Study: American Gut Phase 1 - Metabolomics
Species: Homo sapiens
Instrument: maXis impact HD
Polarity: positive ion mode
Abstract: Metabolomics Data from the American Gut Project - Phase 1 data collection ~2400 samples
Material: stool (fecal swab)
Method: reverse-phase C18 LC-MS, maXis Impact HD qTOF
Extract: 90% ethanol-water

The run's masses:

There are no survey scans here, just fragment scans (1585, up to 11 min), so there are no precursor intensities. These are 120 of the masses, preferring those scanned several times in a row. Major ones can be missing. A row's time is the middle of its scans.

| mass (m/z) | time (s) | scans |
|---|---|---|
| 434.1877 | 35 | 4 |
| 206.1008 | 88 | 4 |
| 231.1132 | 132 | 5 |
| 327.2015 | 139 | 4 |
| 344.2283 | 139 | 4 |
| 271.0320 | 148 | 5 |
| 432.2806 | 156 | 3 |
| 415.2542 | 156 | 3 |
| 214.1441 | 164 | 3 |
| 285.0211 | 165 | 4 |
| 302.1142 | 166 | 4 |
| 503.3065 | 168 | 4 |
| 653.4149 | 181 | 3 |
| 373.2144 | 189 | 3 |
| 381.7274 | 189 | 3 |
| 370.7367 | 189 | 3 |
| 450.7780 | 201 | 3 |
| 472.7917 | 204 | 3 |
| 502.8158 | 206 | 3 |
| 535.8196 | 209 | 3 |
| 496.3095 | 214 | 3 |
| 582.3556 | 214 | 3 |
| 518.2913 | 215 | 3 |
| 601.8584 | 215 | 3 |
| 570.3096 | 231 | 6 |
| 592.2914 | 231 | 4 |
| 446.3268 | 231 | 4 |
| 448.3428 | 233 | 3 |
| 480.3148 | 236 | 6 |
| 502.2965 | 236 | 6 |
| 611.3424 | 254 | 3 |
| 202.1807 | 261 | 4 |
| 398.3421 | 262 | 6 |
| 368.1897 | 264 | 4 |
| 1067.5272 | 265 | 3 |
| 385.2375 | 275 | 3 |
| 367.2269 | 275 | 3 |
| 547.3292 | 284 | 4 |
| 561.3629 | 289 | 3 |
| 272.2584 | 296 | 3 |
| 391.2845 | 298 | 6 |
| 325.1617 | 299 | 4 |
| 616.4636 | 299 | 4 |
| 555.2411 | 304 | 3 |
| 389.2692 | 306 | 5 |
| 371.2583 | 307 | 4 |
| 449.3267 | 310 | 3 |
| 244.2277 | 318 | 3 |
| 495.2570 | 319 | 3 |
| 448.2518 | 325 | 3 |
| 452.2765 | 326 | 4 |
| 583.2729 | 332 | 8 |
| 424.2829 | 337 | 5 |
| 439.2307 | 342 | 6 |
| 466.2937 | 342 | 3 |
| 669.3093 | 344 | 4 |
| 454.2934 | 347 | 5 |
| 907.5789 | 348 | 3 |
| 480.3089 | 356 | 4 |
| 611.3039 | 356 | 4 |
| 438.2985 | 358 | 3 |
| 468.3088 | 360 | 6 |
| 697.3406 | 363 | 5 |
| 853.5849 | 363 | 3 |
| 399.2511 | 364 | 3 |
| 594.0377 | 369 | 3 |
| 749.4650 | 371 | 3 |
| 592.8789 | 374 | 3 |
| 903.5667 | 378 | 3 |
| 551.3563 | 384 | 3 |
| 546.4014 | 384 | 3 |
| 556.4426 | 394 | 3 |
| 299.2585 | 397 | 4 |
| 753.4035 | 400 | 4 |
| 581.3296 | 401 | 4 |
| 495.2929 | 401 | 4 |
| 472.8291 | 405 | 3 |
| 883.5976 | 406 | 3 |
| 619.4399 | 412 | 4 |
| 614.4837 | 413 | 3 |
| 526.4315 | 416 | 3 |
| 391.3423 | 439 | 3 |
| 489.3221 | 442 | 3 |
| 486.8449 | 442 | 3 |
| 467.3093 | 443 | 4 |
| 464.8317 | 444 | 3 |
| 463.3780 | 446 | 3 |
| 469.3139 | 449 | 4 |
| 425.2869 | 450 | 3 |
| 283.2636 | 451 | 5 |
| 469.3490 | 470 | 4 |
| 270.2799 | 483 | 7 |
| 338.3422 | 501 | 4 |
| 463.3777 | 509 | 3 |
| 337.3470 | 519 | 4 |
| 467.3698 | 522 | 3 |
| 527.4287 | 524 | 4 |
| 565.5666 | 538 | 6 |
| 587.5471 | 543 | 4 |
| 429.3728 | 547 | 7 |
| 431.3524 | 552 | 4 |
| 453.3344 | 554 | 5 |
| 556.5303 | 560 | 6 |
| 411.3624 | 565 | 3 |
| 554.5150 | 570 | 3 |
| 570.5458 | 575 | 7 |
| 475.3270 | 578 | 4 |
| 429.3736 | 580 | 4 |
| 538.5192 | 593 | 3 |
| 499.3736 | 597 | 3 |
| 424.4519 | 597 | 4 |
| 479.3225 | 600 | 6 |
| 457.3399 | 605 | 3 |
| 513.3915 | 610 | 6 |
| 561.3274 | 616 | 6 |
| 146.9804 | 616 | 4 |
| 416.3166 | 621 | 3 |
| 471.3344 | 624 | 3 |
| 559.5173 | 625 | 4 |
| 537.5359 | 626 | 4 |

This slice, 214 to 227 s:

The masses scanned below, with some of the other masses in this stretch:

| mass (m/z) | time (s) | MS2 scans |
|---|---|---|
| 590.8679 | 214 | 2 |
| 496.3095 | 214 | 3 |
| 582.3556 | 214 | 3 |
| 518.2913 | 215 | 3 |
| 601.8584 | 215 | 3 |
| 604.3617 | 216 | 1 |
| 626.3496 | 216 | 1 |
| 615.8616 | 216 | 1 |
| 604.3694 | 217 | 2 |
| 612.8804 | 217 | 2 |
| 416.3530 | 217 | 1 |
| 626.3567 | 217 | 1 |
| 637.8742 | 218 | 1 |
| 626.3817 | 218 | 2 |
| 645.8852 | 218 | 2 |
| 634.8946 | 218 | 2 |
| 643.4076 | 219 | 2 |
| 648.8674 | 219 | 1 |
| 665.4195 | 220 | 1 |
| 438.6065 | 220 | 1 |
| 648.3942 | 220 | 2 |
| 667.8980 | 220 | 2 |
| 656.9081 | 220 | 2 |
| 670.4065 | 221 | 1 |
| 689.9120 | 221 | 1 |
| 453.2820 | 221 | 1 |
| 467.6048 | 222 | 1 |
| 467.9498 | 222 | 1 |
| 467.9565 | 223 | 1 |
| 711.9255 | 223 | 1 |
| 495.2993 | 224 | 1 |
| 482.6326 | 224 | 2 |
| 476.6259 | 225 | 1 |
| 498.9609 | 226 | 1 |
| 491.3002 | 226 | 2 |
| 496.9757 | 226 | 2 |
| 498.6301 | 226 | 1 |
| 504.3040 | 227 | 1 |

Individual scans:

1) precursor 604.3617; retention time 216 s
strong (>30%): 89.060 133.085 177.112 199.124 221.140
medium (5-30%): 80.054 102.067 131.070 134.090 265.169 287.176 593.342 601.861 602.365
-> Ion formula probably C27H55O14+. The selected precursor is its M+1 isotope peak. Estimated probability 0.57.

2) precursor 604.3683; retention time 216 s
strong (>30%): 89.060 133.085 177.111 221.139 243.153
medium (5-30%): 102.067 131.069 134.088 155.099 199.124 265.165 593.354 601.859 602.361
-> Ion formula probably C30H54NO11+. A better scan would help confirm this. Estimated probability 0.85.
Peak assignments:
- 265.165 C12H25O6+
- 221.139 C10H21O5+
- 177.111 C8H17O4+
- 133.085 C6H13O3+
- 89.060 C4H9O2+

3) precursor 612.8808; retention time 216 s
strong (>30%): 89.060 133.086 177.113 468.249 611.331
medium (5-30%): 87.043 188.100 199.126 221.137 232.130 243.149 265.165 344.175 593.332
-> Low-mass fragments fit 133.086 C6H13O3+, 89.060 C4H9O2+, 87.043 C4H7O2+. No confident formula. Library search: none.

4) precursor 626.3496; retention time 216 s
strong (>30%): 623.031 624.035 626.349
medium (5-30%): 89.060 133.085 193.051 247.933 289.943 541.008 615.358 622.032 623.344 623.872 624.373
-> Ion formula probably C30H53NNaO11+. Another ion of the same compound would help confirm this. Some main peaks are unassigned, so the spectrum may be mixed.

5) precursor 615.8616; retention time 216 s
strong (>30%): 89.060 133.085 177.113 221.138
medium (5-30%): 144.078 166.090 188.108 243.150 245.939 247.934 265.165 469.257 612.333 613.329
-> Low-mass fragments fit 89.060 C4H9O2+. No confident formula. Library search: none.

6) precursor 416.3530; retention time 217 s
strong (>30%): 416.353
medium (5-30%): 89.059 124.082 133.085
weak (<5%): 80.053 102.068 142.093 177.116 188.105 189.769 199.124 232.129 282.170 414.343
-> Ion formula probably C27H46NO2+.

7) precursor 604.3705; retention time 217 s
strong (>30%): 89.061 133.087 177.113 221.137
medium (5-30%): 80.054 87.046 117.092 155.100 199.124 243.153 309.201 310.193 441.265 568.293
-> Ion formula probably C30H54NO11+.

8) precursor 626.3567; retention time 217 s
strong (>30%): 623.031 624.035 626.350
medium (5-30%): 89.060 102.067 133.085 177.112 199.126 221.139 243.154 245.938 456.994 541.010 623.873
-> Ion formula probably C29H56NO11S+. The call may need more than this one scan. Some main peaks are unassigned, so the spectrum may be mixed.

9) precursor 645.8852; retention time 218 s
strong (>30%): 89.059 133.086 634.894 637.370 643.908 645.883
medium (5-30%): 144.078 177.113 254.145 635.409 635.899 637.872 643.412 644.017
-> Low-mass fragments fit 133.086 C6H13O3+, 89.059 C4H9O2+. No confident formula. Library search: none.

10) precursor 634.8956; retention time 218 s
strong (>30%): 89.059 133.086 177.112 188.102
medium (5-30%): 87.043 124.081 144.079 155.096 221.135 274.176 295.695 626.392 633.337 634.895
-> Low-mass fragments fit 133.086 C6H13O3+, 89.059 C4H9O2+, 87.043 C4H7O2+. No confident formula. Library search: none.

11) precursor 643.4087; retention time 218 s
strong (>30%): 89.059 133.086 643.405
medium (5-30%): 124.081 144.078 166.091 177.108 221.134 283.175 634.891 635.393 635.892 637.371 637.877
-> Ion formula probably C34H59O11+. A better scan would help confirm this. Estimated probability 0.73.
Peak assignments:
- 643.405 precursor
- 283.175 C12H27O7+
- 133.086 C6H13O3+
- 89.059 C4H9O2+

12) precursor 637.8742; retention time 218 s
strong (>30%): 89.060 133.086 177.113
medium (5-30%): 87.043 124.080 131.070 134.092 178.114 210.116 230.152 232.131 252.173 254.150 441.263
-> Low-mass fragments fit 133.086 C6H13O3+, 89.060 C4H9O2+, 87.043 C4H7O2+. No confident formula. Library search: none.

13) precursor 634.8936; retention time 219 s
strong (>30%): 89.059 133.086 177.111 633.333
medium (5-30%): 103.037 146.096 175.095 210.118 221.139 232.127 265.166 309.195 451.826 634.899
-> Low-mass fragments fit 146.096 C10H12N+, 133.086 C6H13O3+, 89.059 C4H9O2+. No confident formula. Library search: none.

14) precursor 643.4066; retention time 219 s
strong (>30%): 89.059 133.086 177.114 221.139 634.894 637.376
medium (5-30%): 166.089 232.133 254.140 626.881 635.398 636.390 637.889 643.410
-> Ion formula probably C34H59O11+. A better scan would help confirm this. Some main peaks are unassigned, so the spectrum may be mixed.

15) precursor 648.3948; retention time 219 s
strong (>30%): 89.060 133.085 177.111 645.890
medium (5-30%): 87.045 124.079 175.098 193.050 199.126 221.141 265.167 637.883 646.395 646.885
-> Ion formula probably C32H58NO12+. A better scan would help confirm this. Estimated probability 0.80.
Peak assignments:
- 265.167 C15H23NO3+•
- 221.141 C13H19NO2+•
- 193.050 C10H9O4+
- 177.111 C8H17O4+
- 133.085 C6H13O3+
- 89.060 C4H9O2+
- 87.045 C4H7O2+

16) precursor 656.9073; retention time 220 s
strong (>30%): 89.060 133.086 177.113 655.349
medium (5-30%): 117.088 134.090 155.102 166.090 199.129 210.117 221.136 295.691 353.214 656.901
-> Low-mass fragments fit 133.086 C6H13O3+, 89.060 C4H9O2+. No confident formula. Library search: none.

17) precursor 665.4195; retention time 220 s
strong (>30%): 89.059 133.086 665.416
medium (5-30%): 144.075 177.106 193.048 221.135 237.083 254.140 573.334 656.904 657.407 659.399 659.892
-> Ion formula probably C32H66KO11+. A better scan would help confirm this.

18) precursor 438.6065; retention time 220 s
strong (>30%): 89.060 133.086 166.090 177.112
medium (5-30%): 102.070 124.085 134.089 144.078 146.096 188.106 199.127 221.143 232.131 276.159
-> Low-mass fragments fit 146.096 C10H12N+, 133.086 C6H13O3+, 89.060 C4H9O2+. No confident formula. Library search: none.

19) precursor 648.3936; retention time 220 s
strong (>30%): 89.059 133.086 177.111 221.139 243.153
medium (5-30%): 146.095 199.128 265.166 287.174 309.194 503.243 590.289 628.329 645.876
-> Ion formula probably C32H58NO12+. A better scan would help confirm this. Estimated probability 0.80.
Peak assignments:
- 309.194 C17H27NO4+•
- 265.166 C15H23NO3+•
- 221.139 C10H21O5+
- 177.111 C8H17O4+
- 146.095 C10H12N+
- 133.086 C6H13O3+
- 89.059 C4H9O2+

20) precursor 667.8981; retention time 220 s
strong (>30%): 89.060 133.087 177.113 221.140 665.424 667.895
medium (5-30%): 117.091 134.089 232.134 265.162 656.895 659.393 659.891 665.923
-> Low-mass fragments fit 117.091 C6H13O2+, 89.060 C4H9O2+. No confident formula. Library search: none.

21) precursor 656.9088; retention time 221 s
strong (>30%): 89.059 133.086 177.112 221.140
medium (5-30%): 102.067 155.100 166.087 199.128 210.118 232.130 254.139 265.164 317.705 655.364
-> Low-mass fragments fit 133.086 C6H13O3+, 89.059 C4H9O2+. No confident formula. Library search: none.

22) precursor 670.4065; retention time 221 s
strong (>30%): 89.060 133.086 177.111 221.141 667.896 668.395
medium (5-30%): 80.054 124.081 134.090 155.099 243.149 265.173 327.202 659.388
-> Low-mass fragments fit 133.086 C6H13O3+, 89.060 C4H9O2+. No confident formula. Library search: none.

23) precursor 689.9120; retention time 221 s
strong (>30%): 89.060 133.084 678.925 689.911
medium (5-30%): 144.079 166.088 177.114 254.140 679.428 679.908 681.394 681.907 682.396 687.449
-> Low-mass fragments fit 89.060 C4H9O2+. No confident formula. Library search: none.

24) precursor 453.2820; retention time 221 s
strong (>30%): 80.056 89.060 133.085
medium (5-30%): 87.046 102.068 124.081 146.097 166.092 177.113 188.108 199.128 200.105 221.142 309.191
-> Low-mass fragments fit 146.097 C10H12N+, 89.060 C4H9O2+. No confident formula. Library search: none.

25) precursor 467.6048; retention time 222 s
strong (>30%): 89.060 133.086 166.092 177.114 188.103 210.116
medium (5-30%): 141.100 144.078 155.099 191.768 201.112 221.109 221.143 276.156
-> Low-mass fragments fit 133.086 C6H13O3+, 89.060 C4H9O2+. No confident formula. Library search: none.

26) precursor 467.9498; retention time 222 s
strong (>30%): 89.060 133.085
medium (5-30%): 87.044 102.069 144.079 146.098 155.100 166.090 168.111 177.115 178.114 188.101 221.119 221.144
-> Low-mass fragments fit 89.060 C4H9O2+, 87.044 C4H7O2+. No confident formula. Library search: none.

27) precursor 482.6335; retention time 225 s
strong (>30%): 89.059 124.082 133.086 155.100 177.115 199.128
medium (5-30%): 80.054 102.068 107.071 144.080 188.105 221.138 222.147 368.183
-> Low-mass fragments fit 144.080 C10H10N+, 133.086 C6H13O3+, 107.071 C4H11O3+, 89.059 C4H9O2+. No confident formula. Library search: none.

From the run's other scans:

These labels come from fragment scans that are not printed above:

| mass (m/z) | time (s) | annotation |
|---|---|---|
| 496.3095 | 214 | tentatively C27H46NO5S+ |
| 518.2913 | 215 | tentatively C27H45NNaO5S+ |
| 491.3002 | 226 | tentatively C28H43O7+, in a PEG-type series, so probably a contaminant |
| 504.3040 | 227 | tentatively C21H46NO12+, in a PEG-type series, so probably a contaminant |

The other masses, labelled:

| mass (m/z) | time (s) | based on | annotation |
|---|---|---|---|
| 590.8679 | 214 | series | likely a PEG-type polymer or detergent, in a series with steps of C2H4O |
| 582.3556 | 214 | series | likely a PEG-type polymer or detergent, in a series with steps of C2H4O |
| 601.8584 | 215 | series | likely a PEG-type polymer or detergent, in a series with steps of C2H4O |
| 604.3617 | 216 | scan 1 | perhaps an isotope peak of C27H55O14+ |
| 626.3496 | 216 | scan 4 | tentatively C30H53NNaO11+ (the spectrum may be mixed) |
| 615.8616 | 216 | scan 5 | unlabelled |
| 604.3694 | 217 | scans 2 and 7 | tentatively C30H54NO11+, in a PEG-type series, so probably a contaminant |
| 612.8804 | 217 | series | likely a PEG-type polymer or detergent, in a series with steps of C2H4O |
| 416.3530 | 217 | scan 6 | tentatively C27H46NO2+ |
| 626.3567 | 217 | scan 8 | tentatively C29H56NO11S+ (the spectrum may be mixed) |
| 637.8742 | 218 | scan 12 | unlabelled |
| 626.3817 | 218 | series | likely a PEG-type polymer or detergent, in a series with steps of C2H4O |
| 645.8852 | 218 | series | likely a PEG-type polymer or detergent, in a series with steps of C2H4O |
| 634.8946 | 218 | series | likely a PEG-type polymer or detergent, in a series with steps of C2H4O |
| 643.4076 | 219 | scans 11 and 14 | tentatively C34H59O11+ |
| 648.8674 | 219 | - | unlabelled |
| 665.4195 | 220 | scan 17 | tentatively C32H66KO11+ |
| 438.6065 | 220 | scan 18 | unlabelled |
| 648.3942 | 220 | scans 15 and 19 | tentatively C32H58NO12+, in a PEG-type series, so probably a contaminant |
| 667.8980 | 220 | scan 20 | unlabelled |
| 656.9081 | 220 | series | likely a PEG-type polymer or detergent, in a series with steps of C2H4O |
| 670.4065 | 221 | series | likely a PEG-type polymer or detergent, in a series with steps of C2H4O |
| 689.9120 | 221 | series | likely a PEG-type polymer or detergent, in a series with steps of C2H4O |
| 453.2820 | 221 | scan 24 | unlabelled |
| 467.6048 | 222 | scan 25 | unlabelled |
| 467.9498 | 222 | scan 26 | unlabelled |
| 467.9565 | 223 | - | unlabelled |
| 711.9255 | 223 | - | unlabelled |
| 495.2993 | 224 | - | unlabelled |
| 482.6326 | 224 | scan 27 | unlabelled |
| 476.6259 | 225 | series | likely a PEG-type polymer or detergent, in a series with steps of C2H4O |
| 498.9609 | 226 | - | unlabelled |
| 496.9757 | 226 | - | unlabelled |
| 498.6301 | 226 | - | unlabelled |